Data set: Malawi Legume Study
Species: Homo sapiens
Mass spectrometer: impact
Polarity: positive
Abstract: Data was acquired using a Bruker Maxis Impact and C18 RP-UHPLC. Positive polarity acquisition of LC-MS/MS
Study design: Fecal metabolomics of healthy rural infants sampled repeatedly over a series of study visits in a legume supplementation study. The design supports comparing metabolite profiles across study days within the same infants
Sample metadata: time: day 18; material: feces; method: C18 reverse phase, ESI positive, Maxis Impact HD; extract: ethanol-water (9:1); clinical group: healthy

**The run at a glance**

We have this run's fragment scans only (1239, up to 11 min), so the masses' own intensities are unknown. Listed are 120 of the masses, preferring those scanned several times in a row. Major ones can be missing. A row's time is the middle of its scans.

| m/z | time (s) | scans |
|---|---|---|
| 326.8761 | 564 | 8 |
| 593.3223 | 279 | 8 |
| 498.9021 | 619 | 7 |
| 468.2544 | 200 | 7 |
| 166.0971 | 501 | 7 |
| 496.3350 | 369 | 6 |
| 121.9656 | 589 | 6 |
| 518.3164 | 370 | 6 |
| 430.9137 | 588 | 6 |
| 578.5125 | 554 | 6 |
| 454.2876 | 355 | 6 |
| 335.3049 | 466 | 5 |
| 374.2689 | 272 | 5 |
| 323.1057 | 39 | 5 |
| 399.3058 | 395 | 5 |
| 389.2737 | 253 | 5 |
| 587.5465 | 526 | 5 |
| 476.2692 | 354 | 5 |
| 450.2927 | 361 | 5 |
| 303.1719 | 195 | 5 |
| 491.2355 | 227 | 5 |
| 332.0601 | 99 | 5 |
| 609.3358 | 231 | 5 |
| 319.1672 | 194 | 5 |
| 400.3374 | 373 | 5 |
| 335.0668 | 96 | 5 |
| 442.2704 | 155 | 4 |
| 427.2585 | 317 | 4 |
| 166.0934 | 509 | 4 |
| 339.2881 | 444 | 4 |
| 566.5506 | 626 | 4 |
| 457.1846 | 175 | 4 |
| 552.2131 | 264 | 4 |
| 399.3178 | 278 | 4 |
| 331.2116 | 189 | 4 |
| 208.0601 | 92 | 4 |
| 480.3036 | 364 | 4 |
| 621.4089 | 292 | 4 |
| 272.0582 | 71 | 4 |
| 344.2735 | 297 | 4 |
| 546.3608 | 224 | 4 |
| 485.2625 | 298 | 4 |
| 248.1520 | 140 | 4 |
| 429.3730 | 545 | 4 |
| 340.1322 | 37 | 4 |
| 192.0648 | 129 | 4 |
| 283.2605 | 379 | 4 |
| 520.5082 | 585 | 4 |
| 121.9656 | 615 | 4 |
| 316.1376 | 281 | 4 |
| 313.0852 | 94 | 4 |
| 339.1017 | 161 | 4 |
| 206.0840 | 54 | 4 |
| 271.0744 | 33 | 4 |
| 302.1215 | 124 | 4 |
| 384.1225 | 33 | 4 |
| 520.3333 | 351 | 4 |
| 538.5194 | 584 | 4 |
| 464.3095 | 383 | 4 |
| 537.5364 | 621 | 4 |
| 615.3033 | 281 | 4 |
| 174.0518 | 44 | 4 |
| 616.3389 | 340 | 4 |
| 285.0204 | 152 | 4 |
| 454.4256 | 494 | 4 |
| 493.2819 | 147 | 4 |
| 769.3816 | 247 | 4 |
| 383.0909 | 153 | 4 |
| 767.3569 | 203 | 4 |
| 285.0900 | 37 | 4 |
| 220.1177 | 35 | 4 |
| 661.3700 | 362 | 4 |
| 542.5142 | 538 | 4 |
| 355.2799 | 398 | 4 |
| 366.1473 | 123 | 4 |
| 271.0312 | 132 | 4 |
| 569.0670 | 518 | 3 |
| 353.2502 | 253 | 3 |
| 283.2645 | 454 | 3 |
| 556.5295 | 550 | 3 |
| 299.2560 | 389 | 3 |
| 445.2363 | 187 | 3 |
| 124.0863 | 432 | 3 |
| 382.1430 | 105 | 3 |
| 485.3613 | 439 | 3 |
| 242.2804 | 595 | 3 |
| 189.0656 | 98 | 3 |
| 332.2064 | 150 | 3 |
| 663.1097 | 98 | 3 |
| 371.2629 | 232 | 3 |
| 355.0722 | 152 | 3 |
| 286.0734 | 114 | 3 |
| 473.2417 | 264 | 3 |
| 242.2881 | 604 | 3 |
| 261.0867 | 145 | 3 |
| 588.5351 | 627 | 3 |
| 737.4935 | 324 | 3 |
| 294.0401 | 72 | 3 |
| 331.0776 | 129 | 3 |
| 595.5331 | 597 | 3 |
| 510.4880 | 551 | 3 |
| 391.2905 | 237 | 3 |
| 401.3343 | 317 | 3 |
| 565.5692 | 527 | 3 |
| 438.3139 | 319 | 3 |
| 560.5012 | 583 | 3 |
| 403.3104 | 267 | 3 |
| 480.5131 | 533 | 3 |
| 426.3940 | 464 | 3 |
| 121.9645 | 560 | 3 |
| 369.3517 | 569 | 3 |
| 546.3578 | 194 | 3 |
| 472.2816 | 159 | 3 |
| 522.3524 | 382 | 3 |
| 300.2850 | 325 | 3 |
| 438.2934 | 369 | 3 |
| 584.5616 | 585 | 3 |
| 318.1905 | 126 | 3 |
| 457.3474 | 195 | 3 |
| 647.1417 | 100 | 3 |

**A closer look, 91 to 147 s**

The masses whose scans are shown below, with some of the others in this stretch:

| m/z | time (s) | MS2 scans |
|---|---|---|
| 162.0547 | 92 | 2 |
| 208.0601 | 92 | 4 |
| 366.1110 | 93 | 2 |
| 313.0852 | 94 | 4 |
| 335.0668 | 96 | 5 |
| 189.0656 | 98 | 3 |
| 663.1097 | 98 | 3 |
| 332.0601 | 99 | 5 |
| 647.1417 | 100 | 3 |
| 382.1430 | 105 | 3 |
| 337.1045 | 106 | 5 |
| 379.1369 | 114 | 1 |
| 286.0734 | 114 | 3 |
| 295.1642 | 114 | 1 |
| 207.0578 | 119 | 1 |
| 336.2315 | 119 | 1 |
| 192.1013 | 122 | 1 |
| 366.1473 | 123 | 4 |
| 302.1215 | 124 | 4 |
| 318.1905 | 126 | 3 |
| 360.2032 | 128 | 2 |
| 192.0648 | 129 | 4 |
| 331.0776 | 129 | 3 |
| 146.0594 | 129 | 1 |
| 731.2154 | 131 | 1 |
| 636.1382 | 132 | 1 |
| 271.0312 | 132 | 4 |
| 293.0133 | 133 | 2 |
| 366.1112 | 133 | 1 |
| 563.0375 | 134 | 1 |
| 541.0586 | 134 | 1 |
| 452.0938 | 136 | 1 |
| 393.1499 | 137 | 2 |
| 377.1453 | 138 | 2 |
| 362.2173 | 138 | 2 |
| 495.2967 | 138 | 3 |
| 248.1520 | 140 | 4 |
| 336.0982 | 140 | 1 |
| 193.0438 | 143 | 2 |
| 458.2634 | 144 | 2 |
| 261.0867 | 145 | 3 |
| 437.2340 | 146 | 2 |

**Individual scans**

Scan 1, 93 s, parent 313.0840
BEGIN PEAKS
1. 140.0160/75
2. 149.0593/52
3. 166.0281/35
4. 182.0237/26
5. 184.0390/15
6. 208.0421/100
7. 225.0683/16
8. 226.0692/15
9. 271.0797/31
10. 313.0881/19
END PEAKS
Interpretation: [M+H]+ of C13H16N2O5S, probably Acetaminophen mercapturate, CC(=O)Nc1ccc(O)c(SCC(NC(C)=O)C(=O)O)c1. Class: Carboxylic acids and derivatives.
Chance of each structure for C13H16N2O5S [M+H]+:
0.71 Acetaminophen mercapturate, CC(=O)Nc1ccc(O)c(SCC(NC(C)=O)C(=O)O)c1
0.29 something else
Peak assignments:
140.0160 C6H6NOS+
149.0593 C9H9O2+
184.0390 C11H6NO2+
208.0421 C10H10NO2S+
225.0683 C10H13N2O2S+ loss of C3H4O3
313.0881 C13H17N2O5S+ precursor

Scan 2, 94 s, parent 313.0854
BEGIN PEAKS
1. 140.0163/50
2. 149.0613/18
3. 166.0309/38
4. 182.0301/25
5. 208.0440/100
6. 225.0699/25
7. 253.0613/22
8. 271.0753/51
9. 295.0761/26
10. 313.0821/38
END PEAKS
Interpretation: [M+H]+ of C13H16N2O5S, probably Acetaminophen mercapturate, CC(=O)Nc1ccc(O)c(SCC(NC(C)=O)C(=O)O)c1. Class: Carboxylic acids and derivatives.
Chance of each structure for C13H16N2O5S [M+H]+:
0.72 Acetaminophen mercapturate, CC(=O)Nc1ccc(O)c(SCC(NC(C)=O)C(=O)O)c1
0.28 something else
Peak assignments:
140.0163 C6H6NOS+
166.0309 C8H8NOS+
208.0440 C10H10NO2S+
225.0699 C10H13N2O2S+ loss of C3H4O3
271.0753 C11H15N2O4S+ loss of C2H2O
295.0761 C13H15N2O4S+ loss of H2O
313.0821 C13H17N2O5S+ precursor

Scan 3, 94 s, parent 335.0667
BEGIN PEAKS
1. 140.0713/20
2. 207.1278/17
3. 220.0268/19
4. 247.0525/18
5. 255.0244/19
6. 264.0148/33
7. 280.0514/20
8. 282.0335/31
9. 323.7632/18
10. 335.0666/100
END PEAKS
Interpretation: Comes out with scan 1, and the two masses fit one molecule, C13H16N2O5S, as [M+H]+ there and [M+Na]+ here. That would make the ion C13H16N2NaO5S+.

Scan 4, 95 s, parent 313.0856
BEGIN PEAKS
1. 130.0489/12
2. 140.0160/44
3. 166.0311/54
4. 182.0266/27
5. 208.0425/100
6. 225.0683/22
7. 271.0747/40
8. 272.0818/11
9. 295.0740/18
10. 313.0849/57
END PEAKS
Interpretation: [M+H]+ of C13H16N2O5S, probably Acetaminophen mercapturate, CC(=O)Nc1ccc(O)c(SCC(NC(C)=O)C(=O)O)c1. Class: Carboxylic acids and derivatives.
Chance of each structure for C13H16N2O5S [M+H]+:
0.73 Acetaminophen mercapturate, CC(=O)Nc1ccc(O)c(SCC(NC(C)=O)C(=O)O)c1
0.27 something else
Peak assignments:
130.0489 C5H8NO3+
140.0160 C6H6NOS+
166.0311 C8H8NOS+
182.0266 C8H8NO2S+
208.0425 C10H10NO2S+
225.0683 C10H13N2O2S+ loss of C3H4O3
271.0747 C11H15N2O4S+ loss of C2H2O
295.0740 C13H15N2O4S+ loss of H2O
313.0849 C13H17N2O5S+ precursor

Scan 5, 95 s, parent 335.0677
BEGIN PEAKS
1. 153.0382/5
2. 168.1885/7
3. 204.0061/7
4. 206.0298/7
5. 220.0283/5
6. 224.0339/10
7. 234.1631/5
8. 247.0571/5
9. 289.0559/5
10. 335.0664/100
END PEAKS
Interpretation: Appears at about the same time as scan 1, and the two masses fit one molecule, C13H16N2O5S, as [M+H]+ there and [M+Na]+ here. The ion is then C13H16N2NaO5S+.

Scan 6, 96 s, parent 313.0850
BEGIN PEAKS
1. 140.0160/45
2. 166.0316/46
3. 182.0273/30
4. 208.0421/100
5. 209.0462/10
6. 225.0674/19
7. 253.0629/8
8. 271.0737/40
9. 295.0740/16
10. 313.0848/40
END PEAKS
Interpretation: [M+H]+ of C13H16N2O5S, probably Acetaminophen mercapturate, CC(=O)Nc1ccc(O)c(SCC(NC(C)=O)C(=O)O)c1. Class: Carboxylic acids and derivatives.
Chance of each structure for C13H16N2O5S [M+H]+:
0.74 Acetaminophen mercapturate, CC(=O)Nc1ccc(O)c(SCC(NC(C)=O)C(=O)O)c1
0.26 something else
Peak assignments:
140.0160 C6H6NOS+
166.0316 C8H8NOS+
182.0273 C8H8NO2S+
208.0421 C10H10NO2S+
225.0674 C13H9N2O2+
253.0629 C11H13N2O3S+ loss of C2H4O2
271.0737 C11H15N2O4S+ loss of C2H2O
295.0740 C13H15N2O4S+ loss of H2O
313.0848 C13H17N2O5S+ precursor

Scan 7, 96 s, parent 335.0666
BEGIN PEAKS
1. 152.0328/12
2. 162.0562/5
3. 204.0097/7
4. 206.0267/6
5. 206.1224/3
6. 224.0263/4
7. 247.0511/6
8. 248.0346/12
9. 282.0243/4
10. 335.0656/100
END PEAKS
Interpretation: Appears at about the same time as scan 1, and together they fit one molecule, C13H16N2O5S, as [M+H]+ there and [M+Na]+ here. [M+Na]+ of C13H16N2O5S; best candidate, uncertain: Acetaminophen mercapturate, CC(=O)Nc1ccc(O)c(SCC(NC(C)=O)C(=O)O)c1. Class: Carboxylic acids and derivatives. Another ion of the same compound would help confirm this.
Peak assignments:
152.0328 C5H7NNaO3+
162.0562 C9H8NO2+
204.0097 C8H7NNaO2S+
206.0267 C10H8NO2S+
247.0511 C10H12N2NaO2S+ loss of C3H4O3
248.0346 C10H11NNaO3S+ loss of C3H5NO2
335.0656 C13H16N2NaO5S+ precursor

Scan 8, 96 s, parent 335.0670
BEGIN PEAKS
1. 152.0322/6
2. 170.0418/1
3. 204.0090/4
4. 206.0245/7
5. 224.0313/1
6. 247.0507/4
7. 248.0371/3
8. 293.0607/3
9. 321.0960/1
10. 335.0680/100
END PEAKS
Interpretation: Comes out with scan 1, and together they fit one molecule, C13H16N2O5S, as [M+H]+ there and [M+Na]+ here. [M+Na]+ of C13H16N2O5S, probably Acetaminophen mercapturate, CC(=O)Nc1ccc(O)c(SCC(NC(C)=O)C(=O)O)c1. Class: Carboxylic acids and derivatives.
Chance of each structure for C13H16N2O5S [M+Na]+:
0.70 Acetaminophen mercapturate, CC(=O)Nc1ccc(O)c(SCC(NC(C)=O)C(=O)O)c1
0.30 something else
Peak assignments:
152.0322 C5H7NNaO3+
170.0418 C5H9NNaO4+
204.0090 C8H7NNaO2S+
206.0245 C8H9NNaO2S+
247.0507 C10H12N2NaO2S+ loss of C3H4O3
293.0607 C13H13N2O4S+
335.0680 C13H16N2NaO5S+ precursor

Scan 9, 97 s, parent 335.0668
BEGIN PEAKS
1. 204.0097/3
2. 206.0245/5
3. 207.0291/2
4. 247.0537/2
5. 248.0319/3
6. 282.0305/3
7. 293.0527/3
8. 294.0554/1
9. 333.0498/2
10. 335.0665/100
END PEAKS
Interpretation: Elutes with scan 1, and the two masses fit one molecule, C13H16N2O5S, as [M+H]+ there and [M+Na]+ here. So this ion is probably C13H16N2NaO5S+.
Chance of each structure for C13H16N2O5S [M+Na]+:
0.44 Acetaminophen mercapturate, CC(=O)Nc1ccc(O)c(SCC(NC(C)=O)C(=O)O)c1
0.56 something else
Peak assignments:
204.0097 C8H7NNaO2S+
206.0245 C8H9NNaO2S+
247.0537 C12H11N2O2S+
335.0665 C13H16N2NaO5S+ precursor

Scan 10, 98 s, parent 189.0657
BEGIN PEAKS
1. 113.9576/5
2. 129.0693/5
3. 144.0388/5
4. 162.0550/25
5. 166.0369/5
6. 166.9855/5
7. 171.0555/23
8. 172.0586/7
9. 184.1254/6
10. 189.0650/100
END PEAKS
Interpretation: Tentative composition C10H9N2O2+.

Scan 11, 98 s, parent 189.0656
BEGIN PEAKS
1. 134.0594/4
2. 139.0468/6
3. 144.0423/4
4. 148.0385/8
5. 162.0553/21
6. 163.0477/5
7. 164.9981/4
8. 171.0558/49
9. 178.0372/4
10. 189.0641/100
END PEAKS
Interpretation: Mass differences fit H2O to 171.0558, HCN to 162.0553. Candidate ion formulas, none certain: C10H9N2O2+, score 0.96. Top candidate: [M+H]+ of C10H8N2O2. Assuming C10H9N2O2+: fragment formulas: 171.0558 C10H7N2O+, 162.0553 C9H8NO2+, 148.0385 C8H6NO2+, 134.0594 C8H8NO+. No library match.

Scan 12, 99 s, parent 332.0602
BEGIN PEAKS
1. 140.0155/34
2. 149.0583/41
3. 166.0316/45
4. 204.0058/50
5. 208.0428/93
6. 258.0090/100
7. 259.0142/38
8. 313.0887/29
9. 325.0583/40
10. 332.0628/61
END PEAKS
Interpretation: Formula: undetermined. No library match.

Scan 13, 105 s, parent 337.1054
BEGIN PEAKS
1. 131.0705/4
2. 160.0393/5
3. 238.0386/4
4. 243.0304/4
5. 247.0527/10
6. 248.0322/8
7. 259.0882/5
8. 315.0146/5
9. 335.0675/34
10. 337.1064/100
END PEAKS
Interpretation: Tentative composition C18H18NaO5+. Another ion of the same compound would help confirm this.

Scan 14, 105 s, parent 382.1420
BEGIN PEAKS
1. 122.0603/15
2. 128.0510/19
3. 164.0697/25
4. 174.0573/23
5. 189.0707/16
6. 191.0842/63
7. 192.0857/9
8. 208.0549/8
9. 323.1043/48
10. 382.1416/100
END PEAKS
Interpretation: Tentative composition C17H24N3O5S+.
Chance of each structure for C17H23N3O5S [M+H]+:
0.11 CC(=O)NC(C(=O)NCC1NC(C(=O)O)C(C)(C)S1)c1ccc(O)cc1 (in silico)
0.89 something else
Peak assignments:
122.0603 C7H8NO+
164.0697 C9H10NO2+
174.0573 C7H12NO2S+
208.0549 C9H10N3OS+
323.1043 C15H19N2O4S+ loss of C2H5NO
382.1416 C17H24N3O5S+ precursor

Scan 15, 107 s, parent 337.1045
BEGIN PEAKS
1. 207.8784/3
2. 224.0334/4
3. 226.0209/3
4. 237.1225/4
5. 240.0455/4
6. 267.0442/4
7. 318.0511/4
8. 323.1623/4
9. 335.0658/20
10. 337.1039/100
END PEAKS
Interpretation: Tentative composition C18H18NaO5+. Another ion of the same compound would help confirm this.

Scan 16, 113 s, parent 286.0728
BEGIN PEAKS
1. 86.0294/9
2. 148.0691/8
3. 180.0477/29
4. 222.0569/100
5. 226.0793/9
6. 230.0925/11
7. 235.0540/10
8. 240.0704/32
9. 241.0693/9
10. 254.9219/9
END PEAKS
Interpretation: Likely formula C12H15NO5S ([M+H]+, ion C12H16NO5S+). A better scan would help confirm this.
Chance of each structure for C12H15NO5S [M+H]+:
0.19 faropenem, CC(O)C1C(=O)N2C(C(=O)O)=C(C3CCCO3)SC12
0.04 CC1(C)C(=O)Nc2cc(CC(=O)O)ccc2S1(O)O
0.77 something else
Peak assignments:
180.0477 C9H10NOS+
222.0569 C11H12NO2S+ loss of CH2O2 + H2O
240.0704 C11H14NO3S+ loss of CH2O2

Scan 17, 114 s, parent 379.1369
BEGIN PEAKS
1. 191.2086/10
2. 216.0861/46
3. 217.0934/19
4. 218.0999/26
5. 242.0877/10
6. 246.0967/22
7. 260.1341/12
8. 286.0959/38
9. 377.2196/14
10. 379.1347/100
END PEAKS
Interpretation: Formula: undetermined. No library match.

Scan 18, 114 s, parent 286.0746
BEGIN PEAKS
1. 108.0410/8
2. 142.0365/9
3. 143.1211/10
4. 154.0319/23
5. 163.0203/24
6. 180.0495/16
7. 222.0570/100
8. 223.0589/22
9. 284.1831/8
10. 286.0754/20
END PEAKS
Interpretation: Likely formula C12H15NO5S ([M+H]+, ion C12H16NO5S+).
Chance of each structure for C12H15NO5S [M+H]+:
0.26 faropenem, CC(O)C1C(=O)N2C(C(=O)O)=C(C3CCCO3)SC12
0.05 CC1(C)C(=O)Nc2cc(CC(=O)O)ccc2S1(O)O
0.69 something else
Peak assignments:
154.0319 C7H8NOS+
163.0203 C9H7OS+
222.0570 C11H12NO2S+ loss of CH2O2 + H2O
286.0754 C12H16NO5S+ precursor

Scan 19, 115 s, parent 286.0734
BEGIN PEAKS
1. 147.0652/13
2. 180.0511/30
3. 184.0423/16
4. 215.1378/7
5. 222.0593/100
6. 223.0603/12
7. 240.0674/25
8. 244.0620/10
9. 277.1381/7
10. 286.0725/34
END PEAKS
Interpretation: Likely formula C12H15NO5S ([M+H]+, ion C12H16NO5S+). A better scan would help confirm this.
Chance of each structure for C12H15NO5S [M+H]+:
0.19 faropenem, CC(O)C1C(=O)N2C(C(=O)O)=C(C3CCCO3)SC12
0.04 CC1(C)C(=O)Nc2cc(CC(=O)O)ccc2S1(O)O
0.77 something else
Peak assignments:
147.0652 C6H11O4+
184.0423 C8H10NO2S+
222.0593 C11H12NO2S+ loss of CH2O2 + H2O
240.0674 C11H14NO3S+ loss of CH2O2
244.0620 C10H14NO4S+ loss of C2H2O
286.0725 C12H16NO5S+ precursor

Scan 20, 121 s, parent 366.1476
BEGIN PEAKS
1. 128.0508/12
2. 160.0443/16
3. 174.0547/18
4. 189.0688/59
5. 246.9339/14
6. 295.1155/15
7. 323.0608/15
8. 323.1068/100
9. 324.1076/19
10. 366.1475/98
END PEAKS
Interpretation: Small ions: 128.0508 C9H6N+. Candidate ion formulas, none certain: C17H24N3O4S+, score 0.09. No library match.

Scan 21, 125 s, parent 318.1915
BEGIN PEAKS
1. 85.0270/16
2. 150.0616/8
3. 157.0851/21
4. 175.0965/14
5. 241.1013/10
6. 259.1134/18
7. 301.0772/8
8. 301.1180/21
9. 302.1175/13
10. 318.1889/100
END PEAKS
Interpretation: A weak lead: CAR 8:1;O2, C15H27NO6, [M+H]+.

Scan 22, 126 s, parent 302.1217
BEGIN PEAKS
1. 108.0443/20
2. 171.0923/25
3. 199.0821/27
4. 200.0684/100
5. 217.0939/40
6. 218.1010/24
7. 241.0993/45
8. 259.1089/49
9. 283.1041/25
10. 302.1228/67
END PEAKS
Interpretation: Formula: undetermined. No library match.

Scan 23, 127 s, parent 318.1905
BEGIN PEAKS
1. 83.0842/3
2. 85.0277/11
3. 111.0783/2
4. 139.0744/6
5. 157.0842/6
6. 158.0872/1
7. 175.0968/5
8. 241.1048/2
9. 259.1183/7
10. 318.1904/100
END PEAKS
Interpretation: Composition C15H28NO6+; not identified further. A better scan would help confirm this.
Peak assignments:
85.0277 C4H5O2+
139.0744 C8H11O2+
175.0968 C8H15O4+
259.1183 C12H19O6+ loss of C3H9N
318.1904 C15H28NO6+ precursor

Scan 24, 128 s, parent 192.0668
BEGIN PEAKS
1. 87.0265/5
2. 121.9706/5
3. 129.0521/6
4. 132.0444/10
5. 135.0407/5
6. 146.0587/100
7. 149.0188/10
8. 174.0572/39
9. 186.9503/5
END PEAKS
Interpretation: Tentative composition C10H10NO3+. A better scan would help confirm this.

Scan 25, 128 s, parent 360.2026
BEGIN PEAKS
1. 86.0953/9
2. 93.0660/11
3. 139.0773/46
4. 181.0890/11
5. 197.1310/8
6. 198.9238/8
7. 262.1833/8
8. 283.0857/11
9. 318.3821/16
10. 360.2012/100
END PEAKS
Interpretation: Tentative composition C17H30NO7+. This spectrum alone may not be enough to confirm it.

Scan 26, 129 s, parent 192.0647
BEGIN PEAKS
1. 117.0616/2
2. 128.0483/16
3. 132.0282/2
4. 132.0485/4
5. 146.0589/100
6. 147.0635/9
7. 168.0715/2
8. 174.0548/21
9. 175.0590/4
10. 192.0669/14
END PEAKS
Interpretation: Likely formula C10H9NO3 ([M+H]+, ion C10H10NO3+). A better scan would help confirm this.
Chance of each structure for C10H9NO3 [M+H]+:
0.31 (2-oxo-2,3-dihydro-1H-indol-3-yl)acetic acid, O=C(O)CC1C(O)=Nc2ccccc21
0.69 something else
Peak assignments:
128.0483 C9H6N+ loss of CH2O2 + H2O
146.0589 C9H8NO+ loss of CH2O2
174.0548 C10H8NO2+ loss of H2O
192.0669 C10H10NO3+ precursor

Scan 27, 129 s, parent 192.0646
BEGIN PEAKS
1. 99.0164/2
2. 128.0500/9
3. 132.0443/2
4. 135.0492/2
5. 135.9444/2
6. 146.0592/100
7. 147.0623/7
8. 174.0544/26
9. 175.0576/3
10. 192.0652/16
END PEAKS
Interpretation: [M+H]+ of C10H9NO3, probably (2-oxo-2,3-dihydro-1H-indol-3-yl)acetic acid, O=C(O)CC1C(O)=Nc2ccccc21. Class: Indoles and derivatives.
Chance of each structure for C10H9NO3 [M+H]+:
0.78 (2-oxo-2,3-dihydro-1H-indol-3-yl)acetic acid, O=C(O)CC1C(O)=Nc2ccccc21
0.03 4-hydroxy-1,2-dihydroquinoline-2-carboxylic acid, O=C(O)C1C=C(O)c2ccccc2N1
0.19 something else
Peak assignments:
128.0500 C9H6N+ loss of CH2O2 + H2O
146.0592 C9H8NO+ loss of CH2O2
174.0544 C10H8NO2+ loss of H2O
192.0652 C10H10NO3+ precursor

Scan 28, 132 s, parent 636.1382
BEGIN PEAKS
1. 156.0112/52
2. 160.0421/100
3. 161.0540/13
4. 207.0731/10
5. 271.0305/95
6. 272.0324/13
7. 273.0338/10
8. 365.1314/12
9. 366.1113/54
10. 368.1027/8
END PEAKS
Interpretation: Candidate ion formulas, none certain: C28H30NO14S+, score 0.34. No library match.

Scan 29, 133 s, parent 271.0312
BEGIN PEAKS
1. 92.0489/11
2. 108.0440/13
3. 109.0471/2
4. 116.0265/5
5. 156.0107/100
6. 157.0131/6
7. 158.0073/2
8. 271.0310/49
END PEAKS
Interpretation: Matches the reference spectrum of sulfamethizole. Formula C9H10N4O2S2, ion [M+H]+, structure Cc1nnc(NS(=O)(=O)c2ccc(N)cc2)s1. Compound class: Benzene and substituted derivatives.
Peak assignments:
92.0489 C6H6N+
108.0440 C6H6NO+
116.0265 C3H6N3S+
156.0107 C6H6NO2S+
271.0310 C9H11N4O2S2+ precursor

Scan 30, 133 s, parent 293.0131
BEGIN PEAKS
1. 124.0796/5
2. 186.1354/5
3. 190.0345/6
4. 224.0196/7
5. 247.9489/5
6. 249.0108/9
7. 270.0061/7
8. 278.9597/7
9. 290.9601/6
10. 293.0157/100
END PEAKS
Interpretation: Appears at about the same time as scan 29, and the two masses fit one molecule, C9H10N4O2S2, as [M+H]+ there and [M+Na]+ here. That would make the ion C9H10N4NaO2S2+.

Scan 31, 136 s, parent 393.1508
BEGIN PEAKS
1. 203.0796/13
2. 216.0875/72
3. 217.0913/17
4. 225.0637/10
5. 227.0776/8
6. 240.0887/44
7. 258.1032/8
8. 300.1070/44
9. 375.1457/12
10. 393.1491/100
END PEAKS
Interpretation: Likely formula C16H20N6O6 ([M+H]+, ion C16H21N6O6+). A better scan would help confirm this.
Chance of each structure for C16H20N6O6 [M+H]+:
0.28 COC(=O)NC(C(=O)OC)C(O)Cc1c(C)nc2n(C)c3nc[nH]c3c(=O)n12
0.72 something else
Peak assignments:
227.0776 C8H11N4O4+
393.1491 C16H21N6O6+ precursor

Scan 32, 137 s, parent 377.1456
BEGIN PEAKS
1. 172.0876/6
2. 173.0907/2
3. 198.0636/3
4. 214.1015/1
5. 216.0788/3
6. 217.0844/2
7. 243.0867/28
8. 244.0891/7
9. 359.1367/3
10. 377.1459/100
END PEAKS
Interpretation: [M+H]+ of C17H20N4O6, probably Riboflavin, Cc1cc2nc3c(=O)[nH]c(=O)nc-3n(CC(O)C(O)C(O)CO)c2cc1C. Class: Pteridines and derivatives.
Chance of each structure for C17H20N4O6 [M+H]+:
0.90 Riboflavin, Cc1cc2nc3c(=O)[nH]c(=O)nc-3n(CC(O)C(O)C(O)CO)c2cc1C
0.10 something else
Peak assignments:
172.0876 C10H10N3+
359.1367 C17H19N4O5+ loss of H2O
377.1459 C17H21N4O6+ precursor

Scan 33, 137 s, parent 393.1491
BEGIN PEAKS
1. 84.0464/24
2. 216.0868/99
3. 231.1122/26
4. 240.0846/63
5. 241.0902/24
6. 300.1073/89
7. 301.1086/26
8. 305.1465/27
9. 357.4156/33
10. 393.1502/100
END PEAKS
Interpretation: Tentative composition C16H21N6O6+. A better scan would help confirm this.
Chance of each structure for C16H20N6O6 [M+H]+:
0.28 COC(=O)NC(C(=O)OC)C(O)Cc1c(C)nc2n(C)c3nc[nH]c3c(=O)n12
0.72 something else
Peak assignments:
231.1122 C13H15N2O2+
393.1502 C16H21N6O6+ precursor

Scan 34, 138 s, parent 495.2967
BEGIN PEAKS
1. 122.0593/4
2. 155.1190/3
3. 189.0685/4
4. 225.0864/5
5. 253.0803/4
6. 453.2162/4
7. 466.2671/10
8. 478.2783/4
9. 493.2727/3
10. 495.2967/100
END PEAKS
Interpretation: Composition C28H39N4O4+; not identified further. A better scan would help confirm this.

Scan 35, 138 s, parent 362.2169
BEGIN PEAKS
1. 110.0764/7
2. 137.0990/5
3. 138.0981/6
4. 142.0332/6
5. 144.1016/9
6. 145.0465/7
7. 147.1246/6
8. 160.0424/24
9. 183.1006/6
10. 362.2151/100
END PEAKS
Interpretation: Small ions: 147.1246 C5H15N4O+. Formula: undetermined. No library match.

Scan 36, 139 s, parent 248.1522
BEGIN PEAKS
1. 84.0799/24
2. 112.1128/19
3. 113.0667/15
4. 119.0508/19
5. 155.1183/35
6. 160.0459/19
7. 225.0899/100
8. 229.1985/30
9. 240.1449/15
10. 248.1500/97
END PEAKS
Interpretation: Small ions: 112.1128 C7H14N+, 84.0799 C5H10N+. Often a marker: 84.0799 (lysine or pipecolate immonium); isomers are possible. Formula: undetermined. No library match.

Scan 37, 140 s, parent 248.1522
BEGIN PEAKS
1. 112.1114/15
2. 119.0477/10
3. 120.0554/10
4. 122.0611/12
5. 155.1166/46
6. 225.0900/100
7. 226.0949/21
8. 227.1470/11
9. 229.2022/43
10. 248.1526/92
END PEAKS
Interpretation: Small ions: 112.1114 C7H14N+. Formula: undetermined. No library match.

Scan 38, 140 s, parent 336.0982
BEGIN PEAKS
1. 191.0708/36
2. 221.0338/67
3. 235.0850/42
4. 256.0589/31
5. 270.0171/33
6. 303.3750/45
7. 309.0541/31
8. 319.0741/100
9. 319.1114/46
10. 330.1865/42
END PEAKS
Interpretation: Tentative composition C18H14N3O4+. Much of the strong signal is not assigned to this ion.

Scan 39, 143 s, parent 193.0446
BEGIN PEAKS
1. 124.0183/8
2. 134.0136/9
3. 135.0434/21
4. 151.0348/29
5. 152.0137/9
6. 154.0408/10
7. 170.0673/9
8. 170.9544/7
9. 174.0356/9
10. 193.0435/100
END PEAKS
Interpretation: Mass differences fit C2H2O to 151.0348. Formula: undetermined. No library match.

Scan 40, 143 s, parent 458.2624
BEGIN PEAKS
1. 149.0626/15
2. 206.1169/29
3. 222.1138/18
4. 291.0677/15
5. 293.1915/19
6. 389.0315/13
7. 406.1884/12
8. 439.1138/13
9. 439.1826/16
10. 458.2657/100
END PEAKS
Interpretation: Composition C25H36N3O5+; not identified further. A better scan would help confirm this.

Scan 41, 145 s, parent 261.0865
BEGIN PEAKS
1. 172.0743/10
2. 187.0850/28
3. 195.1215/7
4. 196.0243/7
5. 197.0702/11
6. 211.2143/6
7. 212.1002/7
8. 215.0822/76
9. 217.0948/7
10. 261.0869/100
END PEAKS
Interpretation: Tentative composition C13H13N2O4+.
Peak assignments:
197.0702 C12H9N2O+ loss of CH2O2 + H2O
215.0822 C12H11N2O2+ loss of CH2O2
261.0869 C13H13N2O4+ precursor

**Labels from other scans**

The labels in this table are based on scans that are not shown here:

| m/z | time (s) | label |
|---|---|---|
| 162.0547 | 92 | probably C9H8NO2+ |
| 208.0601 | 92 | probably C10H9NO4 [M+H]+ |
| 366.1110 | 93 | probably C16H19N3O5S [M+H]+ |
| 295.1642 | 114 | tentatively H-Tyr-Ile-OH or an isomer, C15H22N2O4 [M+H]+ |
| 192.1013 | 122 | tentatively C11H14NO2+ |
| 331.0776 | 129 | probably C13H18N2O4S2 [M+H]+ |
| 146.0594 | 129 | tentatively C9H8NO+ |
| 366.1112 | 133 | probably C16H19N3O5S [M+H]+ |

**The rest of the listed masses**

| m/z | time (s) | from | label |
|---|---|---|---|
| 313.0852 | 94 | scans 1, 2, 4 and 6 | likely Acetaminophen mercapturate, C13H16N2O5S [M+H]+ |
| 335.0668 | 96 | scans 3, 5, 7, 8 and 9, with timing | probably [M+Na]+ of the molecule that gives 313.0852 (likely Acetaminophen mercapturate) |
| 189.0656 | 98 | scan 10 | tentatively C10H9N2O2+ |
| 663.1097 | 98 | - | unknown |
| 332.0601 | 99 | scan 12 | unknown |
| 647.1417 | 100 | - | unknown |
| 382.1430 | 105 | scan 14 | tentatively C17H24N3O5S+ |
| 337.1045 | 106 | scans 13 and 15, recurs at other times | tentatively C18H18NaO5+ (perhaps background, or a peak's tail) |
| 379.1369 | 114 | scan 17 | unknown |
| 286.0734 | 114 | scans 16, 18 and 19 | probably C12H15NO5S [M+H]+ |
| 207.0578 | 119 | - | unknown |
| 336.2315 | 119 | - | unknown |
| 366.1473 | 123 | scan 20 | unknown |
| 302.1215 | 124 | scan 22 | unknown |
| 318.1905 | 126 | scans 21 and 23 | tentatively CAR 8:1;O2, C15H27NO6 [M+H]+ |
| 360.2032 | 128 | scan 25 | tentatively C17H30NO7+ |
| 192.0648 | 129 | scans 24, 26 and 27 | likely (2-oxo-2,3-dihydro-1H-indol-3-yl)acetic acid, C10H9NO3 [M+H]+ |
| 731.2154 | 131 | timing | probably [2M+H]+ of the molecule that gives 366.1112 (C16H19N3O5S) |
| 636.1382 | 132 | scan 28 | unknown |
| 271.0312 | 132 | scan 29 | putatively sulfamethizole, C9H10N4O2S2 [M+H]+, often an added standard |
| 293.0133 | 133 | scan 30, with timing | probably [M+Na]+ of the molecule that gives 271.0312 (putatively sulfamethizole), often an added standard |
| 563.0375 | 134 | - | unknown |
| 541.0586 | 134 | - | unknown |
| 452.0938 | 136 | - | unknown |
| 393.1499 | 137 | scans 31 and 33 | probably C16H20N6O6 [M+H]+ |
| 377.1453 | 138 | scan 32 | likely Riboflavin, C17H20N4O6 [M+H]+ |
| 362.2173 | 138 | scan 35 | unknown |
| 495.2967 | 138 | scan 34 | probably C28H39N4O4+ |
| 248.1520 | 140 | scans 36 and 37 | unknown |
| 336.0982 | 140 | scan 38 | tentatively C18H14N3O4+ (the spectrum may be mixed) |
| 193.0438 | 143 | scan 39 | unknown |
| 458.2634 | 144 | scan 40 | probably C25H36N3O5+ |
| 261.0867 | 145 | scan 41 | tentatively C13H13N2O4+ |
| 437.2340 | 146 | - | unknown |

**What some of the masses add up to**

- At 94 s, 2 masses probably come from one molecule, likely Acetaminophen mercapturate (C13H16N2O5S): 313.0852 [M+H]+ and 335.0668 [M+Na]+.
- At 132 s, 2 masses probably come from one molecule, putatively sulfamethizole (C9H10N4O2S2), often an added standard: 271.0312 [M+H]+ and 293.0133 [M+Na]+.
- At 133 s, 2 masses probably come from one molecule, C16H19N3O5S: 366.1112 [M+H]+ and 731.2154 [2M+H]+.